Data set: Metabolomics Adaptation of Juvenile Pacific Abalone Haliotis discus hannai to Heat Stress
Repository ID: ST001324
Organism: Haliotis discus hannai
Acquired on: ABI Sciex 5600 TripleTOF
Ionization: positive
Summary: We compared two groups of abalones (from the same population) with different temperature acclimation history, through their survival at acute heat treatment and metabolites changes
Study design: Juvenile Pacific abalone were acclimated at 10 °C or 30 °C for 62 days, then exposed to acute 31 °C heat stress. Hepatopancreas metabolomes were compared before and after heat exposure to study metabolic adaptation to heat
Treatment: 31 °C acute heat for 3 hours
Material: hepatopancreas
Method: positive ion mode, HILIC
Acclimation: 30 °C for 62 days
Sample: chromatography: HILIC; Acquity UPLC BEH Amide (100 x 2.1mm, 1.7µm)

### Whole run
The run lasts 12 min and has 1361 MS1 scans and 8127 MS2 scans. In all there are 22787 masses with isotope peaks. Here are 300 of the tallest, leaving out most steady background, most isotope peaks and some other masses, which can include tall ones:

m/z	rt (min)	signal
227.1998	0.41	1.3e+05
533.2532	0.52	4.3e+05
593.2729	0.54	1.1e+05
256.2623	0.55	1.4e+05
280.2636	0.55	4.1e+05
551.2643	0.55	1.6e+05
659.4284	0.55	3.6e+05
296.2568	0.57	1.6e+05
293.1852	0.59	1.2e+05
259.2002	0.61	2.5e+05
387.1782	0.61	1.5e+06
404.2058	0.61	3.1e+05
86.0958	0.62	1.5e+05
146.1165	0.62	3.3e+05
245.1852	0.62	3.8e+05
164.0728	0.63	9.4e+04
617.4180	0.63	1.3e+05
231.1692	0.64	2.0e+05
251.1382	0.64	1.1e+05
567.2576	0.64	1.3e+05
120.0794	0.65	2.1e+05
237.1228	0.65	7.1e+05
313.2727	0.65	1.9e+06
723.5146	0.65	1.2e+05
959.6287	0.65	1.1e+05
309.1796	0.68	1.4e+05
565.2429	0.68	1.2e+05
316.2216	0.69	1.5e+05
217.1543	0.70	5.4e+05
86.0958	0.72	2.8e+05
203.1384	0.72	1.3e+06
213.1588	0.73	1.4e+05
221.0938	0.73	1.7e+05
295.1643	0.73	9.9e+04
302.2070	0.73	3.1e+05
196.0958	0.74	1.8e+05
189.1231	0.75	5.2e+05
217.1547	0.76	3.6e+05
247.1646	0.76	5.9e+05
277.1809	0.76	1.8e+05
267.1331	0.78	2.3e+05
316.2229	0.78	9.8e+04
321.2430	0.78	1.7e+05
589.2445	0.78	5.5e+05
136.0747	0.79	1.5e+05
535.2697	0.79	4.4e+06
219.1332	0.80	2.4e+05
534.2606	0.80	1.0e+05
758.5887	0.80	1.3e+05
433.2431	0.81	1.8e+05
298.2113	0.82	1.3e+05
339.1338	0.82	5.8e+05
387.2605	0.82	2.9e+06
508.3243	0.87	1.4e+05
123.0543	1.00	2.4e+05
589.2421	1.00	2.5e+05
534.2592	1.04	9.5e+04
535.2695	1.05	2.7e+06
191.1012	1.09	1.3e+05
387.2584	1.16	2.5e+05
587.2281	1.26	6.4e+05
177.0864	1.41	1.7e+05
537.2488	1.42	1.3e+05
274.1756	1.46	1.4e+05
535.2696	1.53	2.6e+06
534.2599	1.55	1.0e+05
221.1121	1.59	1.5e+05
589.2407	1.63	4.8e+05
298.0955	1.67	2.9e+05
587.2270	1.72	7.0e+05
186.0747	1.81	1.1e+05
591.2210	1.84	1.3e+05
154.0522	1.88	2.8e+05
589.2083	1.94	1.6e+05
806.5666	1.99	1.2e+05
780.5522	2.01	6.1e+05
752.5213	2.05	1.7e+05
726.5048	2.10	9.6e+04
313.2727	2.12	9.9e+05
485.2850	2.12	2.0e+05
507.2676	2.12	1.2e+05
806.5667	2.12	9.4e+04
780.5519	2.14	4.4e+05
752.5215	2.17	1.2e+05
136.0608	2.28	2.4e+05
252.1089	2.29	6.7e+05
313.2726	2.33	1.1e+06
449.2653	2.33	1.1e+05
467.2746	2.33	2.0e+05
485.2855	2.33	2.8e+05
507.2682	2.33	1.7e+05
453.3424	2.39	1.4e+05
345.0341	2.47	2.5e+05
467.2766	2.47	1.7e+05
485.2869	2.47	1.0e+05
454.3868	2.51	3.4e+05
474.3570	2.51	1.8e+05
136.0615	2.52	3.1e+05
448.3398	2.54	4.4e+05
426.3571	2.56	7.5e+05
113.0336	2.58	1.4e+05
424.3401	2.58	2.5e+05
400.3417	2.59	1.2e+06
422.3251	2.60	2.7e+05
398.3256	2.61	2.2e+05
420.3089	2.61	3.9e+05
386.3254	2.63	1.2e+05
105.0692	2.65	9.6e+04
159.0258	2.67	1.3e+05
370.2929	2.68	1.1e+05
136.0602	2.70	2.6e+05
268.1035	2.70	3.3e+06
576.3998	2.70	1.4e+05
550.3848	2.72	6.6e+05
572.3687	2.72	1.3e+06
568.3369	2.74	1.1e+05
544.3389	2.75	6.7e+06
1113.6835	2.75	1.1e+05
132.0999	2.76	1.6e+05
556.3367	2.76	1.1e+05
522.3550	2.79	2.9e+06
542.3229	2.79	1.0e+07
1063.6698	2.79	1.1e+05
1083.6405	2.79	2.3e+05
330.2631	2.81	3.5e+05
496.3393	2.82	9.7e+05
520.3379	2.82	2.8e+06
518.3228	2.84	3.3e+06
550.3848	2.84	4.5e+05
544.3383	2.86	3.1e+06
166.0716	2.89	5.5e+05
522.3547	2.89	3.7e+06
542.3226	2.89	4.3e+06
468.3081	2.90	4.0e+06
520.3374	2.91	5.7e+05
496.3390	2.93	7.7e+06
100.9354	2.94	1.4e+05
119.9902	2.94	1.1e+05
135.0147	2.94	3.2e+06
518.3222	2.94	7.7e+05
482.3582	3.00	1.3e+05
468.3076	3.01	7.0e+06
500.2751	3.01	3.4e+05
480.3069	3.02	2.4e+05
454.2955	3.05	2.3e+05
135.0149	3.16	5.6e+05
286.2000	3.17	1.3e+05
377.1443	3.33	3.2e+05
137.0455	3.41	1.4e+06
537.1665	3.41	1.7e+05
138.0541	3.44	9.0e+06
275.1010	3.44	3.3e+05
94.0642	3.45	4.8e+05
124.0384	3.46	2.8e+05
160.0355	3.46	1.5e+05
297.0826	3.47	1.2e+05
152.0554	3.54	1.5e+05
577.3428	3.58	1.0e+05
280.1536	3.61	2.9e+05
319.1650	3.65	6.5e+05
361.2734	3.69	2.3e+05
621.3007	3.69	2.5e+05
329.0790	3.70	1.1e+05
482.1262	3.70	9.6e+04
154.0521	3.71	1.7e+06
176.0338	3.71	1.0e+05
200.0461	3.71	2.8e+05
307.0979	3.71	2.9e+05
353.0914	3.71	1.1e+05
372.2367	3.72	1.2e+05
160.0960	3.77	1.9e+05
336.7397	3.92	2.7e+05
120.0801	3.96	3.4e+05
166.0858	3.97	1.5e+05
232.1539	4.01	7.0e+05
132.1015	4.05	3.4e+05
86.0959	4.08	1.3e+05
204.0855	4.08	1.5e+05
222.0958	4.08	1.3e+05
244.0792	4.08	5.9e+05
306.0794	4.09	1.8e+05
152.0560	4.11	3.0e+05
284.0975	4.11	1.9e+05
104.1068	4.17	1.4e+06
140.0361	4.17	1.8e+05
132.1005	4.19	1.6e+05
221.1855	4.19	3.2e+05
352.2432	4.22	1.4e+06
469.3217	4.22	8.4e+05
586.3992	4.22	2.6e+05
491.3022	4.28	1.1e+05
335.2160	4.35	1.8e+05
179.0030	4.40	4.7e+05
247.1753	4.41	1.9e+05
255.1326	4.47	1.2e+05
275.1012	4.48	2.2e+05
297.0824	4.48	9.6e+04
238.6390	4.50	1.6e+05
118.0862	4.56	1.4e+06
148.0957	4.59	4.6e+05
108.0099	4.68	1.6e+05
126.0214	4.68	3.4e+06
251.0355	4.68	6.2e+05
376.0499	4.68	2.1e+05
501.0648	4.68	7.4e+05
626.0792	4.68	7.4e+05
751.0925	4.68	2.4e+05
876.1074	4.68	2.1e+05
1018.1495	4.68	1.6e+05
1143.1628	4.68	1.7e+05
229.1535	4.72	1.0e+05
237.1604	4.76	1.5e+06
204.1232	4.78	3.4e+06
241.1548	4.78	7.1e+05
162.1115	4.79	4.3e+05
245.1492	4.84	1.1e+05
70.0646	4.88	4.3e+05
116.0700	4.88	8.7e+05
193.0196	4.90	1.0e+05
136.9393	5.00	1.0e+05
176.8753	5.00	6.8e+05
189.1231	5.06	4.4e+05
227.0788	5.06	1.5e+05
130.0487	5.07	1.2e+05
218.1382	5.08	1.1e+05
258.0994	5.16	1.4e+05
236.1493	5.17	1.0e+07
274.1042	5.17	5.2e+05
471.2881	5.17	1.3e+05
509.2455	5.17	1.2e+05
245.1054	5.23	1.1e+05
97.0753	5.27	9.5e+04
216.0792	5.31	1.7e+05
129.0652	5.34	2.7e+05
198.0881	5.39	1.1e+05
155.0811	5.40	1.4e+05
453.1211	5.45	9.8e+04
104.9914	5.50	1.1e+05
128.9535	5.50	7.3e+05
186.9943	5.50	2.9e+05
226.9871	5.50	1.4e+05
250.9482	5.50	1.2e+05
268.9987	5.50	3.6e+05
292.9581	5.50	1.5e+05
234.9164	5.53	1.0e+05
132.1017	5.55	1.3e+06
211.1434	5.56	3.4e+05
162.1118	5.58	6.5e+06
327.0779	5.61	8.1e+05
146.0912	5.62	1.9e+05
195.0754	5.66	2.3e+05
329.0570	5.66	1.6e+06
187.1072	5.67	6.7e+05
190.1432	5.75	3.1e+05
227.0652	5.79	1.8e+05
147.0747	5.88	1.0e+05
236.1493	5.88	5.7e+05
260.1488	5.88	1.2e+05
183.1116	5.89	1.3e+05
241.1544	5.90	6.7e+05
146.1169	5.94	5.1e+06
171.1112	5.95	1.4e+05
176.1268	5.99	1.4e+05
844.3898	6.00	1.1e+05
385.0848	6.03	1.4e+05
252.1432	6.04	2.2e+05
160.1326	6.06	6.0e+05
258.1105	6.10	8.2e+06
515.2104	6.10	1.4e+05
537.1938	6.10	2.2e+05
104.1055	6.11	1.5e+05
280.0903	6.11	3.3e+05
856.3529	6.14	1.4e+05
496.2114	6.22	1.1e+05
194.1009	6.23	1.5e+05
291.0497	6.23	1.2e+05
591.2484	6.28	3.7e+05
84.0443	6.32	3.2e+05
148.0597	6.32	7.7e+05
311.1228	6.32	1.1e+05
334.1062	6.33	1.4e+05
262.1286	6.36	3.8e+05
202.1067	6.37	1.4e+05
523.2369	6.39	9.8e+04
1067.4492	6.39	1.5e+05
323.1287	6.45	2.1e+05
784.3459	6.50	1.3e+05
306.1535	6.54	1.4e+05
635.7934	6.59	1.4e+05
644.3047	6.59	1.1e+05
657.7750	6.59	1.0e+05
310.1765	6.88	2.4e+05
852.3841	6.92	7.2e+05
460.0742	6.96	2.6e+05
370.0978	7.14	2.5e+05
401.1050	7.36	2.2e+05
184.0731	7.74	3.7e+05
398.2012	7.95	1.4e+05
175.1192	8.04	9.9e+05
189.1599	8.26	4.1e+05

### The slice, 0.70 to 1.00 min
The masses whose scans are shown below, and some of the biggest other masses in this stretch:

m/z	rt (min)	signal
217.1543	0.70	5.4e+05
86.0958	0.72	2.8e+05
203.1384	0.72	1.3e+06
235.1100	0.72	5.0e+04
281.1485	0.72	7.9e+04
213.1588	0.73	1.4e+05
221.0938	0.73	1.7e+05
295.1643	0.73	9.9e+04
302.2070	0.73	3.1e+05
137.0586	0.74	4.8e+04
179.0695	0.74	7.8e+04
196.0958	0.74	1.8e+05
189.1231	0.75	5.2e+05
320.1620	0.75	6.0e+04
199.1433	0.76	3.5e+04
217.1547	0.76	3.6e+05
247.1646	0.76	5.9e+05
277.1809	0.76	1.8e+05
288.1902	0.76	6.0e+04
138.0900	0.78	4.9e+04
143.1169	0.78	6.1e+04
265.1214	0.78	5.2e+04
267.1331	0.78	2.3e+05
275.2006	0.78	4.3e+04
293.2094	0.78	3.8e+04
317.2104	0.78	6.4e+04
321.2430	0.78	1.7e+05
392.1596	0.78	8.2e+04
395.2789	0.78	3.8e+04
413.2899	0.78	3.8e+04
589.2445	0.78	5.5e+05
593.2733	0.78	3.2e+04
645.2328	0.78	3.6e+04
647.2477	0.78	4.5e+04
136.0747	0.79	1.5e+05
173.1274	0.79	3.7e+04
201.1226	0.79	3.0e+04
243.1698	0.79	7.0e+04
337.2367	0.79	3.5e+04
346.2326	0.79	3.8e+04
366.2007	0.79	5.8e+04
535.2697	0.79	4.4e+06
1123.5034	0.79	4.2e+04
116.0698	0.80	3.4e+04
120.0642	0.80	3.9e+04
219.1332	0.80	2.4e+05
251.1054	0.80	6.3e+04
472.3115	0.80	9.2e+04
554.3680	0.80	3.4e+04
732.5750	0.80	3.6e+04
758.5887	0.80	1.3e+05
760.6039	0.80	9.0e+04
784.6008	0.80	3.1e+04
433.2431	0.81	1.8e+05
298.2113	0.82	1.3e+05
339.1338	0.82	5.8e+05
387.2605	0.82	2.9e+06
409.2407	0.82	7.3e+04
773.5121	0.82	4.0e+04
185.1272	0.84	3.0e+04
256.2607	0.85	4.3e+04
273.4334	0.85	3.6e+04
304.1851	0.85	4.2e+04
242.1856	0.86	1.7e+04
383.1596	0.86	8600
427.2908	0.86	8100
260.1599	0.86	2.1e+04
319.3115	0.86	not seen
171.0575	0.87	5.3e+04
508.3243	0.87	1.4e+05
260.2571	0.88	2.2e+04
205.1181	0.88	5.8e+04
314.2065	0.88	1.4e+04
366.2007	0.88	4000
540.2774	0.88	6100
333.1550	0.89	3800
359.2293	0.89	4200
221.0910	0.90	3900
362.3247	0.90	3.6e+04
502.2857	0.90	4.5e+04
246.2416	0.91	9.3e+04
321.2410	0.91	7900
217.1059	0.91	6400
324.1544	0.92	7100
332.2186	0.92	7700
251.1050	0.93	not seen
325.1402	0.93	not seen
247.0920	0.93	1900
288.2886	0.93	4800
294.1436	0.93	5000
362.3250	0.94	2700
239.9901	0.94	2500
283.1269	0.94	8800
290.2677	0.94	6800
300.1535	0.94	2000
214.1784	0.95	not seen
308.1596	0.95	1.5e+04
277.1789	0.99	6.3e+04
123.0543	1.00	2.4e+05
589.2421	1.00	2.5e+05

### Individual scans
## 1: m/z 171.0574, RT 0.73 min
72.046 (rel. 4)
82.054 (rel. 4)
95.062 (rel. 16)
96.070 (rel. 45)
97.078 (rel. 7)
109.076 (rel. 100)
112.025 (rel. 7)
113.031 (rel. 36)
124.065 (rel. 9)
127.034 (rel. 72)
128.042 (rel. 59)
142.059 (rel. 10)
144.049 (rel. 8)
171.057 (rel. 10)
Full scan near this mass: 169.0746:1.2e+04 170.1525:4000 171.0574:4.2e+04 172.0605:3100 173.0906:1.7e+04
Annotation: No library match. Tentative formulas, best first: C7H11N2OS+ 0.55. Assuming C7H11N2OS+: peaks explained: 144.049 C6H10NOS+, 127.034 C5H7N2S+, 109.076 C6H9N2+, 97.078 C5H9N2+, 95.062 C5H7N2+, 72.046 C3H6NO+.

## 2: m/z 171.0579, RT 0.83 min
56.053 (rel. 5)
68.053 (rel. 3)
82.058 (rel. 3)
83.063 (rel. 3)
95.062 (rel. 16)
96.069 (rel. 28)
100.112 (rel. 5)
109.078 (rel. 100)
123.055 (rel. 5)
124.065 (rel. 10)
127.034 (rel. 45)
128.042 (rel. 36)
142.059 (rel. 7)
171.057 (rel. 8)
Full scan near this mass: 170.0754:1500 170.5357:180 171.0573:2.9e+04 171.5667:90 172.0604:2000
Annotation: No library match. Tentative formulas, best first: C7H11N2OS+ 0.66. Assuming C7H11N2OS+: assigned product ions: 127.034 C5H7N2S+, 123.055 C6H7N2O+, 109.078 C6H9N2+, 95.062 C5H7N2+.

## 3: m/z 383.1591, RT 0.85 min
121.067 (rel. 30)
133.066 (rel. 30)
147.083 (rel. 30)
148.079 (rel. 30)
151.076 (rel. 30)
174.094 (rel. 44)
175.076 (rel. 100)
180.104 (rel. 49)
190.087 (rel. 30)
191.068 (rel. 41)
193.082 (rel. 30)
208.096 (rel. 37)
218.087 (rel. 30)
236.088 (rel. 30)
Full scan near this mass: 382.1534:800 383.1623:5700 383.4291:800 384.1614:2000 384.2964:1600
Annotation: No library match. No confident formula.

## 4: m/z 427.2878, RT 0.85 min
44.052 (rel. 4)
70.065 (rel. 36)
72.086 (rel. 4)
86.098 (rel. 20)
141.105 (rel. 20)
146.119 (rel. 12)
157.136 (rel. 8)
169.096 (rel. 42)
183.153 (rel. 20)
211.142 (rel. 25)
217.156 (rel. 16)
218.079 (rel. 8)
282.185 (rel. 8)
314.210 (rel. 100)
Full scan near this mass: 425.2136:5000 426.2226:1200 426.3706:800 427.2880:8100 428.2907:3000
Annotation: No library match. No confident formula. Fragments with one fitting formula: 157.136 C8H17N2O+, 86.098 C5H12N+, 70.065 C4H8N+. Possible markers: 86.098 (leucine or isoleucine immonium), 70.065 (proline immonium).

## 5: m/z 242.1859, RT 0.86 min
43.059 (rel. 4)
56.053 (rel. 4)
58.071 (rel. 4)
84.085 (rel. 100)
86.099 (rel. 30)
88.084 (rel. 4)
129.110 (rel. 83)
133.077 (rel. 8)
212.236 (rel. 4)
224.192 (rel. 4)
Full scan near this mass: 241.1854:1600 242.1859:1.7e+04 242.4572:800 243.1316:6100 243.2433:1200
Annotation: Tentative composition C12H24N3O2+. Much of the strong signal is not assigned to this ion.

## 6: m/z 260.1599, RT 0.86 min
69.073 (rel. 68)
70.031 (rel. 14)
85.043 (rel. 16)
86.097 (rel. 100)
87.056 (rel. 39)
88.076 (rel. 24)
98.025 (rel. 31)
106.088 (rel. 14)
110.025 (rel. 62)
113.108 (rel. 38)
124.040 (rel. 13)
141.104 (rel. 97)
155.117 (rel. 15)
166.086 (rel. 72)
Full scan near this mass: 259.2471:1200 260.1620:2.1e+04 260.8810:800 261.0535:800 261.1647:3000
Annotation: Ion C11H22N3O4+, likely [M+H]+ of C11H21N3O4; structure open. (p = 0.96). Likely class: Carboxylic acids and derivatives.
Possible structures for C11H21N3O4 [M+H]+ (probability): CCC(C)C(NC(=O)C(N)CC(N)=O)C(=O)OC (in silico): 8% | COC(=O)C(CC(C)C)NC(=O)C(N)CC(N)=O (in silico): 3% | other: 89%
Peak assignments: 141.104 C7H13N2O+ | 124.040 C6H6NO2+ | 113.108 C6H13N2+ | 110.025 C5H4NO2+ | 106.088 C4H12NO2+ | 98.025 C4H4NO2+ | 88.076 C4H10NO+ | 87.056 C3H7N2O+ | 86.097 C5H12N+

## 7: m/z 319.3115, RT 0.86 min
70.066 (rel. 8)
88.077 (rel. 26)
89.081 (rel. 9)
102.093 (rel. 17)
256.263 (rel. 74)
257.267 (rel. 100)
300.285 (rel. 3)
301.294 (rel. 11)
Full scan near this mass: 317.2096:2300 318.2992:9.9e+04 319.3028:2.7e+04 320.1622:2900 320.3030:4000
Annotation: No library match. No confident formula. Fragments with one fitting formula: 88.077 C4H10NO+, 70.066 C4H8N+.

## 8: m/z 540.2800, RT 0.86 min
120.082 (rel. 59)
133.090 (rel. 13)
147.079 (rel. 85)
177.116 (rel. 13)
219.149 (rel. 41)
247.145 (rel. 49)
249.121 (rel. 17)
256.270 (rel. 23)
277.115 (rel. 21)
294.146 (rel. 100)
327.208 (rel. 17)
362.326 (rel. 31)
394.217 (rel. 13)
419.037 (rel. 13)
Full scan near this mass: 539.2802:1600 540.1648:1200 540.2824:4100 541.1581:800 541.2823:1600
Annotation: Tentative composition C28H38N5O6+. (p = 0.82).
Possible structures for C28H37N5O6 [M+H]+ (probability): CC(C)C(NC(=O)C(N)Cc1ccccc1)C(=O)NC(Cc1ccccc1)C(=O)NC(CCC(N)=O)C(=O)O (in silico): 8% | CC(C)C(N)C(=O)NC(Cc1ccccc1)C(=O)NC(Cc1ccccc1)C(=O)NC(CCC(N)=O)C(=O)O (in silico): 4% | other: 88%
Peak assignments: 394.217 C23H28N3O3+ | 277.115 C9H17N4O6+ | 249.121 C8H17N4O5+ | 147.079 C5H11N2O3+ | 120.082 C8H10N+

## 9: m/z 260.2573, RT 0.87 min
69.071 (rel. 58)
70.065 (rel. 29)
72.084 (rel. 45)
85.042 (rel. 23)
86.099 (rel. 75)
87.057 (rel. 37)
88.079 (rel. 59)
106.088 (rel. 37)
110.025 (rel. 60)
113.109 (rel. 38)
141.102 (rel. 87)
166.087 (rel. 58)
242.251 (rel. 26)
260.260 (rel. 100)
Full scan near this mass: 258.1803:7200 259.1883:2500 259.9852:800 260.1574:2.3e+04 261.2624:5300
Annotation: The ion is C15H34NO2+. Much of the strong signal is not assigned to this ion.

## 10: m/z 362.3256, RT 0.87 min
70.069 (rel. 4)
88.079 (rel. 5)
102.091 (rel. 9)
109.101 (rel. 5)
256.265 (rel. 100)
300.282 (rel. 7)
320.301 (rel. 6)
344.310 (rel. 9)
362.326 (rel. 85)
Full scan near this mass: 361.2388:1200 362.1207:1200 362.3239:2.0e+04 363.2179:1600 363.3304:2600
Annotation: Tentative composition C20H44NO4+. The call may need more than this one scan. (p = 0.77).
Possible structures (probability): CCCCCCCCCCCCN(CCOCCO)CCOCCO as [M+H]+: 16% | CCCCCCCCCCCC[N+](CCO)(CCO)CCOCCO as [M]+ (in silico): 5% | other: 79%
Peak assignments: 362.326 C20H44NO4+ precursor | 256.265 C16H34NO+ | 109.101 C8H13+ | 102.091 C5H12NO+

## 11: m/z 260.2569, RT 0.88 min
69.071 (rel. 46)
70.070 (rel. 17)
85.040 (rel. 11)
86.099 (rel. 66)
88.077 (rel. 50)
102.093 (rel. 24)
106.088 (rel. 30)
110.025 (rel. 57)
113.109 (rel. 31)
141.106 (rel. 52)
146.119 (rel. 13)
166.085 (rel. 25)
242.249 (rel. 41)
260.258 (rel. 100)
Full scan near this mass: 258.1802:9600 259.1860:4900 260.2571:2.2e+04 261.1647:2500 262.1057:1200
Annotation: The ion is C15H34NO2+.

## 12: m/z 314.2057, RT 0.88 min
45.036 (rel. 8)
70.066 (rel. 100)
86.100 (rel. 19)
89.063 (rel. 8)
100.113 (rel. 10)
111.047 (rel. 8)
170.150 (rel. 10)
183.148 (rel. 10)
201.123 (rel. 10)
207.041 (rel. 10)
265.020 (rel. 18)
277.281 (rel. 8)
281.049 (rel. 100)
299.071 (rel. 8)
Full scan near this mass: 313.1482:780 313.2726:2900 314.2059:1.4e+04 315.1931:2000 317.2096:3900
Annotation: Tentative composition C15H28N3O4+. The call may need more than this one scan. Much of the strong signal is not assigned to this ion.

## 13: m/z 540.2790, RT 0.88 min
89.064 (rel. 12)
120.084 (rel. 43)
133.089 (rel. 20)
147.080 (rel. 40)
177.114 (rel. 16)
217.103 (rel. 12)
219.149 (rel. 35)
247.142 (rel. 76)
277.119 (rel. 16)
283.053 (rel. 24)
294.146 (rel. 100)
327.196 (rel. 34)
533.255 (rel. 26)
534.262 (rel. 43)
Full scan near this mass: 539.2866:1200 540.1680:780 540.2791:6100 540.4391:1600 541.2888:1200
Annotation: Tentative composition C28H38N5O6+. (p = 0.61).
Possible structures for C28H37N5O6 [M+H]+ (probability): CC(C)C(NC(=O)C(N)Cc1ccccc1)C(=O)NC(Cc1ccccc1)C(=O)NC(CCC(N)=O)C(=O)O (in silico): 8% | CC(C)C(NC(=O)C(N)Cc1ccccc1)C(=O)NC(CCC(N)=O)C(=O)NC(Cc1ccccc1)C(=O)O (in silico): 4% | other: 88%
Peak assignments: 247.142 C9H19N4O4+ | 217.103 C17H13+

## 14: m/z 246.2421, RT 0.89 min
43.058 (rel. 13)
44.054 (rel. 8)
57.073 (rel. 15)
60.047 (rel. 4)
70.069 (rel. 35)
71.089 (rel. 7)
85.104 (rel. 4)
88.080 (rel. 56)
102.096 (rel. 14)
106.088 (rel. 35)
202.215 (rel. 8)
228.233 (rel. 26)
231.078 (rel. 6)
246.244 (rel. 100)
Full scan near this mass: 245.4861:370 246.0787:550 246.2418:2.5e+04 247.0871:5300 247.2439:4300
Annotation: Tentative composition C14H32NO2+. A better scan would help confirm this.

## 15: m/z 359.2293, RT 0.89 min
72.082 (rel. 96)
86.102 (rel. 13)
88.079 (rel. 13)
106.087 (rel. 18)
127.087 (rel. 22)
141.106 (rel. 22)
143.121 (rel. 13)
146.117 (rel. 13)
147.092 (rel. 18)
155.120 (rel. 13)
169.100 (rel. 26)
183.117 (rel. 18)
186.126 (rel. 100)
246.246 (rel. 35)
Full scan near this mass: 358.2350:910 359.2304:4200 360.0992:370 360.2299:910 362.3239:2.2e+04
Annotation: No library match. No confident formula. Fragments with one fitting formula: 155.120 C8H15N2O+, 106.087 C4H12NO2+, 72.082 C4H10N+.

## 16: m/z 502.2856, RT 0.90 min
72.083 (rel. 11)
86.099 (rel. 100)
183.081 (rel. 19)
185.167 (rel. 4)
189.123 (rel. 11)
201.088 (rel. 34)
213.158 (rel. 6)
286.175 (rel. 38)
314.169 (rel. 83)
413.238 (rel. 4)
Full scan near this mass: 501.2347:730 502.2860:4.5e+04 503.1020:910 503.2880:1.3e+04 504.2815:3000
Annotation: Tentative composition C22H40N5O8+. The call may need more than this one scan. (p = 0.70).
Peak assignments: 314.169 C9H24N5O7+ | 286.175 C8H24N5O6+ | 201.088 C8H13N2O4+ | 185.167 C10H21N2O+ | 183.081 C13H11O+ | 86.099 C5H12N+ | 72.083 C4H10N+

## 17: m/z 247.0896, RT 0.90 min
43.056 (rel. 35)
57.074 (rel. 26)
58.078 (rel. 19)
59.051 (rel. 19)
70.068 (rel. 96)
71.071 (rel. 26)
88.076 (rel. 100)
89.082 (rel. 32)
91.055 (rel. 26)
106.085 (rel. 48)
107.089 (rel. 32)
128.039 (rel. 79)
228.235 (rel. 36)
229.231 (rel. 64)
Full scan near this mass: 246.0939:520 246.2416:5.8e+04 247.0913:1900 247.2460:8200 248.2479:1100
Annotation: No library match. No confident formula. Fragments with one fitting formula: 88.076 C4H10NO+, 59.051 C3H7O+. The spectrum may be mixed.

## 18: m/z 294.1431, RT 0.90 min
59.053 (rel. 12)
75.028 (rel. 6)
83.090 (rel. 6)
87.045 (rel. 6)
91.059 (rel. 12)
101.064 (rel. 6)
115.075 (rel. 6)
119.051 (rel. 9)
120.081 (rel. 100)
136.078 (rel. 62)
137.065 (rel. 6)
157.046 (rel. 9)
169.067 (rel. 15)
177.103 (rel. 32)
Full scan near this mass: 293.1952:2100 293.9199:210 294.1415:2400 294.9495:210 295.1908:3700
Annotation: Likely Phe-Gln, NC(=O)CCC(NC(=O)C(N)Cc1ccccc1)C(=O)O or a close isomer (C14H19N3O4, [M+H]+). (p = 0.72). Likely class: Carboxylic acids and derivatives. A better scan would help confirm this.
Peak assignments: 177.103 C10H13N2O+ | 169.067 C12H9O+ | 136.078 C8H10NO+ | 120.081 C8H10N+ | 119.051 C8H7O+ | 115.075 C6H11O2+ | 87.045 C4H7O2+

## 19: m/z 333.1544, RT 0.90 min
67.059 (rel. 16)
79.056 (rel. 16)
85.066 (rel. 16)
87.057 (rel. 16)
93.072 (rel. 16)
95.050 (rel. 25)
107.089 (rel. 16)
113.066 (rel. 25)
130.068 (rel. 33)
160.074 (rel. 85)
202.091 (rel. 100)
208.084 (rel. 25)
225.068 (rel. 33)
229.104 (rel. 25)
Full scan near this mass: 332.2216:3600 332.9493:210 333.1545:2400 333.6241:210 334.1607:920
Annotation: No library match. No confident formula. Fragments with one fitting formula: 93.072 C7H9+, 87.057 C3H7N2O+, 79.056 C6H7+.

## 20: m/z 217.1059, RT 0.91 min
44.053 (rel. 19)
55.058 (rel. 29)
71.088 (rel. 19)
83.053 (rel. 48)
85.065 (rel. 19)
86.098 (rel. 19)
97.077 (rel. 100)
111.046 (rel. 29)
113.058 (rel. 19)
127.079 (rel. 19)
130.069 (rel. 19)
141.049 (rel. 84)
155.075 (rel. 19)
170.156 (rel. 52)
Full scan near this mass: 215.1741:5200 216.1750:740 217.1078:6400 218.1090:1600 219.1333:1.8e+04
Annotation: Tentative composition C10H17O5+. The call may need more than this one scan. Much of the strong signal is not assigned to this ion.

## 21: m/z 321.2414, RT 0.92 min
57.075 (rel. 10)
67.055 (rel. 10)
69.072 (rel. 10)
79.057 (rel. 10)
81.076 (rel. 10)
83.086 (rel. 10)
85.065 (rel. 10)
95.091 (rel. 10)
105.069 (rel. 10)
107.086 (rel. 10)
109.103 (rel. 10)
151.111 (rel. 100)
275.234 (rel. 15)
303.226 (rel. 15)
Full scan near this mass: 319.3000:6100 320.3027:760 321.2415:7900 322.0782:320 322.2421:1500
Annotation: Tentative composition C20H33O3+.

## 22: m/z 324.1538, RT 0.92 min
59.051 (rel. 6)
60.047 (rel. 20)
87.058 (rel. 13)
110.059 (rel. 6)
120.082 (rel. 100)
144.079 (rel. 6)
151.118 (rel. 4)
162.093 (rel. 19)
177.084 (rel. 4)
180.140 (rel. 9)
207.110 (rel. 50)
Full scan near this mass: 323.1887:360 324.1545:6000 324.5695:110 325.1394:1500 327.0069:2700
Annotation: [M+H]+ of C15H21N3O5; a weak lead is Phe-Ser-Ala, CC(NC(=O)C(CO)NC(=O)C(N)Cc1ccccc1)C(=O)O or something close to it. (p = 0.67).
Peak assignments: 180.140 C11H18NO+ | 162.093 C10H12NO+ | 120.082 C8H10N+ | 59.051 C3H7O+

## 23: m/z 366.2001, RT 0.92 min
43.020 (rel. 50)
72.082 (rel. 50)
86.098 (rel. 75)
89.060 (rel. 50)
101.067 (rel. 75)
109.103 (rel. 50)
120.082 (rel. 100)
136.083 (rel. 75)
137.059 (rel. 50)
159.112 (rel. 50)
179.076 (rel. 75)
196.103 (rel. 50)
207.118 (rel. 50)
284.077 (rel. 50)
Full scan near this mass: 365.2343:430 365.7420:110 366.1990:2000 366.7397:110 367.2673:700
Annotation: Tentative composition C18H28N3O5+. The call may need more than this one scan. (p = 0.64).
Peak assignments: 207.118 C16H15+ | 120.082 C8H10N+ | 109.103 C8H13+ | 86.098 C5H12N+ | 72.082 C4H10N+

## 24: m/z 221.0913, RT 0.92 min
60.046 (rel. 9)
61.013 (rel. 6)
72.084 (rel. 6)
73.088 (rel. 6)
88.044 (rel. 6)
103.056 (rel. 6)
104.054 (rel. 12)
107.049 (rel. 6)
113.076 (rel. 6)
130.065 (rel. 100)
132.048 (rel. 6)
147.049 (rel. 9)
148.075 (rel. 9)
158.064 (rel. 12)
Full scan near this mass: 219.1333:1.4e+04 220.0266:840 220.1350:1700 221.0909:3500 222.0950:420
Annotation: Tentative composition C11H13N2O3+. (p = 0.68).
Possible structures (probability): Indole-3-pyrubate, O=C(O)C(=O)Cc1c[nH]c2ccccc12 as [M+NH4]+: 10% | 2-hydroxy-tryptophan, NC(Cc1c(O)[nH]c2ccccc12)C(=O)O as [M+H]+: 5% | other: 85%
Peak assignments: 148.075 C9H10NO+ (loss of C2H3NO2) | 107.049 C7H7O+ | 103.056 C8H7+ | 60.046 C2H6NO+

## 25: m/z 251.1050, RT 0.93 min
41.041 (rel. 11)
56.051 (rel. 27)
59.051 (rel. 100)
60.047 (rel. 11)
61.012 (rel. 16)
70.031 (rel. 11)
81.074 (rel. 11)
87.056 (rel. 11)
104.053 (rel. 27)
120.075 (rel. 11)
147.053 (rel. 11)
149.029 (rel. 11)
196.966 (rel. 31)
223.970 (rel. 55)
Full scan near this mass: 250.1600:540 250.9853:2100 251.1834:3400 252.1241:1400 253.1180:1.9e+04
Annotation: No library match. No confident formula. Fragments with one fitting formula: 87.056 C3H7N2O+, 59.051 C3H7O+, 56.051 C3H6N+.

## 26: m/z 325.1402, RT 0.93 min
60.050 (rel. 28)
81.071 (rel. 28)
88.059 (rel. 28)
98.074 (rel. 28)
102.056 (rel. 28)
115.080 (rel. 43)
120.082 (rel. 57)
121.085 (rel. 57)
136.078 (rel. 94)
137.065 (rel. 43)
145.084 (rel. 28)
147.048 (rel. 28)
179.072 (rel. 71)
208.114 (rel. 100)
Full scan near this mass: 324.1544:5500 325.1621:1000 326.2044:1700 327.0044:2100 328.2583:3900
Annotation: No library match. No confident formula. Fragments with one fitting formula: 120.082 C8H10N+, 102.056 C4H8NO2+. Possible markers: 120.082 (phenylalanine immonium).

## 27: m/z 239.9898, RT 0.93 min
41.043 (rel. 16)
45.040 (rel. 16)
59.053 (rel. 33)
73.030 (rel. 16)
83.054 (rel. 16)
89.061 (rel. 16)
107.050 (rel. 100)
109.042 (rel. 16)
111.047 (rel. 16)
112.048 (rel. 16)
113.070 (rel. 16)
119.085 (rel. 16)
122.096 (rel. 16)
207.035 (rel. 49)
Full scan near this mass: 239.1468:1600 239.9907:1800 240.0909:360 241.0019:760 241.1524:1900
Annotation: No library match. No confident formula. Fragments with one fitting formula: 73.030 C3H5O2+.

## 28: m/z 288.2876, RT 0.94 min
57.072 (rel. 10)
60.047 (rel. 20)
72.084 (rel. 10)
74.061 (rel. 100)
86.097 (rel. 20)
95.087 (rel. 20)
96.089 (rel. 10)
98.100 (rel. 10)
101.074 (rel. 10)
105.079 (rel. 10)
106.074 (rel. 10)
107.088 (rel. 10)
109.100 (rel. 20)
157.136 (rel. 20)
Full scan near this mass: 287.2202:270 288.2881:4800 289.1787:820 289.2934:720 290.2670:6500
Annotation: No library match. Tentative formulas, best first: C17H38NO2+ 0.28. Fragments with one fitting formula: 86.097 C5H12N+, 74.061 C3H8NO+. Possible markers: 86.097 (leucine or isoleucine immonium).

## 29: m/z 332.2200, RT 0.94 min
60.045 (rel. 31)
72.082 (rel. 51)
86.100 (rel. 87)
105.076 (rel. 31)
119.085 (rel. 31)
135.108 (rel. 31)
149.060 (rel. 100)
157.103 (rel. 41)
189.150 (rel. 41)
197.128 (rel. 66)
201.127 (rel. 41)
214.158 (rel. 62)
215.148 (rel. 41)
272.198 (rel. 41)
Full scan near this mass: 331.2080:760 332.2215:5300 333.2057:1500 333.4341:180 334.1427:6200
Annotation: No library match. No confident formula. Fragments with one fitting formula: 157.103 C12H13+, 72.082 C4H10N+, 60.045 C2H6NO+.

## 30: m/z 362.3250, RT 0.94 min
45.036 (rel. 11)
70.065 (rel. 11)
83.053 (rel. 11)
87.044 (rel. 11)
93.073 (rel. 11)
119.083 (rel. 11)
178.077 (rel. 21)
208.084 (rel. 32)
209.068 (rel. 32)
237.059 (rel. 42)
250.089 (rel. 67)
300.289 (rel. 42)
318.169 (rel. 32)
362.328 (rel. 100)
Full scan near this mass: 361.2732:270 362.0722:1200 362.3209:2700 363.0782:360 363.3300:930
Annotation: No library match. No confident formula. Fragments with one fitting formula: 87.044 C4H7O2+, 70.065 C4H8N+. Possible markers: 70.065 (proline immonium).

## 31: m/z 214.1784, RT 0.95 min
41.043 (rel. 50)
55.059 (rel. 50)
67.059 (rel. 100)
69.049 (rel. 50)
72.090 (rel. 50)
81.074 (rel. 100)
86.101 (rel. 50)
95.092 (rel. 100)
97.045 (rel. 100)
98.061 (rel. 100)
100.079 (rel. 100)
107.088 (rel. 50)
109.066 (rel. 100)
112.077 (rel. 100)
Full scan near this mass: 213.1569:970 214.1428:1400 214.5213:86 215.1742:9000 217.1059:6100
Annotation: Tentative composition C12H24NO2+. Much of the strong signal is not assigned to this ion.

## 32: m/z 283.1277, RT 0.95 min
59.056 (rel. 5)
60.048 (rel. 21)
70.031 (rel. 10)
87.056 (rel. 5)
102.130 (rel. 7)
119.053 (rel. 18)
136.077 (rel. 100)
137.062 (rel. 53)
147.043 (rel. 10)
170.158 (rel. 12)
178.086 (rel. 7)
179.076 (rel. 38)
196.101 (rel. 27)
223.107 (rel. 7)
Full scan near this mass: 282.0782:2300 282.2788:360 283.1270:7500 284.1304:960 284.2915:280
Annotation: Ion C13H19N2O5+, likely [M+H]+ of C13H18N2O5; structure open. A better scan would help confirm this. (p = 0.93).
Possible structures for C13H18N2O5 [M+H]+ (probability): tyrosylthreonine, CC(O)C(NC(=O)C(N)Cc1ccc(O)cc1)C(=O)O: 44% | other: 56%
Peak assignments: 178.086 C10H12NO2+ | 147.043 C4H7N2O4+ | 137.062 C8H9O2+ | 136.077 C8H10NO+ | 87.056 C3H7N2O+

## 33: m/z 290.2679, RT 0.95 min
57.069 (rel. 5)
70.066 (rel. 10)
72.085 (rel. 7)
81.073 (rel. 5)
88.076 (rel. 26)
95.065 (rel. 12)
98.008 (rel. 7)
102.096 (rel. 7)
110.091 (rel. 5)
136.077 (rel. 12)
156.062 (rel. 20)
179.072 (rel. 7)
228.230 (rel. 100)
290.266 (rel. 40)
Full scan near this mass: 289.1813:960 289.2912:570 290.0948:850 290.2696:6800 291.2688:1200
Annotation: Tentative composition C16H36NO3+. The call may need more than this one scan.

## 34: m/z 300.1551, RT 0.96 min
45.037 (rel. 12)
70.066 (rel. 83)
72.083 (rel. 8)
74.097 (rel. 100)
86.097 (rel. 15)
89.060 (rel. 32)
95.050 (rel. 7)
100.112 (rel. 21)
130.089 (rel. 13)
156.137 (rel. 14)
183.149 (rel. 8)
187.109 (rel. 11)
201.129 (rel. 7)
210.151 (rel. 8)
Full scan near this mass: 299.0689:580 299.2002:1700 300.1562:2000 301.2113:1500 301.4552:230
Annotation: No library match. Tentative formulas, best first: C13H22N3O5+ 0.15. Fragments with one fitting formula: 130.089 C6H12NO2+, 100.112 C6H14N+, 89.060 C4H9O2+, 86.097 C5H12N+, 74.097 C4H12N+, 72.083 C4H10N+, 70.066 C4H8N+. Possible markers: 89.060 (polyethylene glycol unit), 70.066 (proline immonium).

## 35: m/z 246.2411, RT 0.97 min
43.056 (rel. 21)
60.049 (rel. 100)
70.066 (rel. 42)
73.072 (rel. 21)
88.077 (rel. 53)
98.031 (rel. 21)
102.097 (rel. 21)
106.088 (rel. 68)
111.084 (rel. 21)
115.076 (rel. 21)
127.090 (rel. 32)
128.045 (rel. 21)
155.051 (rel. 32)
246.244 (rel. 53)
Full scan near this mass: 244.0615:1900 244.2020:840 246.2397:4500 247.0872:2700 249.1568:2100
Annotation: Tentative composition C14H32NO2+. Much of the strong signal is not assigned to this ion.

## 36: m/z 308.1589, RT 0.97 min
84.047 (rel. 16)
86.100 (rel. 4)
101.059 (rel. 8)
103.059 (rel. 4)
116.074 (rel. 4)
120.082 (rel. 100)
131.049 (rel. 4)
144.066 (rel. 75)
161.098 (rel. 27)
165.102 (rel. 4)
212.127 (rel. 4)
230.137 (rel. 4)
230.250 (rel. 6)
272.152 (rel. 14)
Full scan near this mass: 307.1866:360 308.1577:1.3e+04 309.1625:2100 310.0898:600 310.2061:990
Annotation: Ion C15H22N3O4+, likely [M+H]+ of C15H21N3O4; structure open. (p = 0.82).
Possible structures for C15H21N3O4 [M+H]+ (probability): COC(=O)C(CCC(N)=O)NC(=O)C(N)Cc1ccccc1 (in silico): 15% | other: 85%
Peak assignments: 161.098 C11H13O+ | 144.066 C6H10NO3+ | 120.082 C8H10N+

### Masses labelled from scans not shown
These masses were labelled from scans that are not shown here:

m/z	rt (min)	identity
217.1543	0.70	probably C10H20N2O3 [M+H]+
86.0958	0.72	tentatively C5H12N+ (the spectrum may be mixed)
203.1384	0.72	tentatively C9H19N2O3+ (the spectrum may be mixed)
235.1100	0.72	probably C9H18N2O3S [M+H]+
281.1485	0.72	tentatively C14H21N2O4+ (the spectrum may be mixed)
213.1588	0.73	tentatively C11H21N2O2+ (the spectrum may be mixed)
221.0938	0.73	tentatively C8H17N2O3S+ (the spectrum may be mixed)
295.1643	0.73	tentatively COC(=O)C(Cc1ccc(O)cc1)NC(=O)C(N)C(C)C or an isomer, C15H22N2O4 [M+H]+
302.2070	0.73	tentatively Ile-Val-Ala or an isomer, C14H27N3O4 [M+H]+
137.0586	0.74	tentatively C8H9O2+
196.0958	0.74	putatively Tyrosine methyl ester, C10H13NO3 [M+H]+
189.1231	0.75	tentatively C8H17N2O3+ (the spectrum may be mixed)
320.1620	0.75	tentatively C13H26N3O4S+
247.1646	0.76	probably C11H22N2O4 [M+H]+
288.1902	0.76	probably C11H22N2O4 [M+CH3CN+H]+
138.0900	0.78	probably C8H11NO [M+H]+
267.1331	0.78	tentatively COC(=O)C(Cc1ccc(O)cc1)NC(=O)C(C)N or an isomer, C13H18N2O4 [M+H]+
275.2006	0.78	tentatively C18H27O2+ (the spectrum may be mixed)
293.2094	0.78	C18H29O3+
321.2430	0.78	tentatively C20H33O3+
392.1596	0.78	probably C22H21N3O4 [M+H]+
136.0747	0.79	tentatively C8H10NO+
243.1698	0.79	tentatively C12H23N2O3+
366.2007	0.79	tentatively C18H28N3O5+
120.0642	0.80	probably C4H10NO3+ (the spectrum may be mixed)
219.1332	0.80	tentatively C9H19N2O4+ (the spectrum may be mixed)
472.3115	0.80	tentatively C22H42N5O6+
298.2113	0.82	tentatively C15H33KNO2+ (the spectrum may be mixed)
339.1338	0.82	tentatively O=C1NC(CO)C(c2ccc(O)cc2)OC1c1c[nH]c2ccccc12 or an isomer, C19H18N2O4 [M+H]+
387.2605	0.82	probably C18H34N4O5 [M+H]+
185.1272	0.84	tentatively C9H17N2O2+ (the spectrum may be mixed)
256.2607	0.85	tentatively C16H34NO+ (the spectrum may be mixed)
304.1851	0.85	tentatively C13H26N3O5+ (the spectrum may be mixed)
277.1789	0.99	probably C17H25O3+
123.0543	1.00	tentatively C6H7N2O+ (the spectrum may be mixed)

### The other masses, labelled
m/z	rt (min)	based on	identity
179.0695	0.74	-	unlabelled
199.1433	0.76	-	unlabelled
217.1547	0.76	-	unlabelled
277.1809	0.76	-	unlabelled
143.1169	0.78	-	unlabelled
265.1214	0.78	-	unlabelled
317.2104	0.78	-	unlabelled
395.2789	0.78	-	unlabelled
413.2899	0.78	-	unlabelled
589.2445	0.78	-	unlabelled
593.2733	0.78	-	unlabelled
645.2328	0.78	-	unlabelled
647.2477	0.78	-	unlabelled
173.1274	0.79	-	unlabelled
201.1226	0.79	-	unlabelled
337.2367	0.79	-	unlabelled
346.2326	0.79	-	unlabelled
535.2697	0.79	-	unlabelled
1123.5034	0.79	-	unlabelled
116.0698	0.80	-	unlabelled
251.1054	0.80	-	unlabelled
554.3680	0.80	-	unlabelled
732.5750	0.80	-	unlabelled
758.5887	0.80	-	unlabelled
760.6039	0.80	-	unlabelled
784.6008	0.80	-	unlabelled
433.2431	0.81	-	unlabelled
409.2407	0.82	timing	probably [M+Na]+ of the molecule that gives 387.2605 (C18H34N4O5)
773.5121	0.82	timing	probably [2M+H]+ of the molecule that gives 387.2605 (C18H34N4O5)
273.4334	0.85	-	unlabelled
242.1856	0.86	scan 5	tentatively C12H24N3O2+ (the spectrum may be mixed)
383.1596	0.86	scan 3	unlabelled
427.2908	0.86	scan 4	unlabelled
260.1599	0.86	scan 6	probably C11H21N3O4 [M+H]+
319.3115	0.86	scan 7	unlabelled
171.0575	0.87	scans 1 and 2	unlabelled
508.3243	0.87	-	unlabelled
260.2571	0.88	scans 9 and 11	probably C15H34NO2+ (the spectrum may be mixed)
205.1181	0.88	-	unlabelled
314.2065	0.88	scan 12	tentatively C15H28N3O4+ (the spectrum may be mixed)
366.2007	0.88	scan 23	tentatively C18H28N3O5+
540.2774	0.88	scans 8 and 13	tentatively C28H38N5O6+
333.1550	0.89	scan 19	unlabelled
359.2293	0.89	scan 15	unlabelled
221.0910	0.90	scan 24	tentatively C11H13N2O3+
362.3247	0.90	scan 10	tentatively C20H44NO4+
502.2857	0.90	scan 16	tentatively C22H40N5O8+
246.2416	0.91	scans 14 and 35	tentatively C14H32NO2+
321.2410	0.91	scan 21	tentatively C20H33O3+
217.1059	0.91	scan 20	tentatively C10H17O5+ (the spectrum may be mixed)
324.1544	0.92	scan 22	tentatively Phe-Ser-Ala or an isomer, C15H21N3O5 [M+H]+
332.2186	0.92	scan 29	unlabelled
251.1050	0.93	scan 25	unlabelled
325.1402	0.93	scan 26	unlabelled
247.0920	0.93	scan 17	unlabelled
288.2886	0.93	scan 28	unlabelled
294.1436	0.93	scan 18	likely Phe-Gln or an isomer, C14H19N3O4 [M+H]+
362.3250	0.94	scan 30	unlabelled
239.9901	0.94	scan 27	unlabelled
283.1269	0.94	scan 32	probably C13H18N2O5 [M+H]+
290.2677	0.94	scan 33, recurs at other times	tentatively C16H36NO3+ (perhaps background, or a peak's tail)
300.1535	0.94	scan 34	unlabelled
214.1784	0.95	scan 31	tentatively C12H24NO2+ (the spectrum may be mixed) (not in the survey scan, so doubtful)
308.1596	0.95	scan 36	probably C15H21N3O4 [M+H]+
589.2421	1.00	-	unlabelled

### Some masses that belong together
- At 0.82 min, 3 masses probably come from one molecule, C18H34N4O5: 387.2605 [M+H]+, 409.2407 [M+Na]+ and 773.5121 [2M+H]+.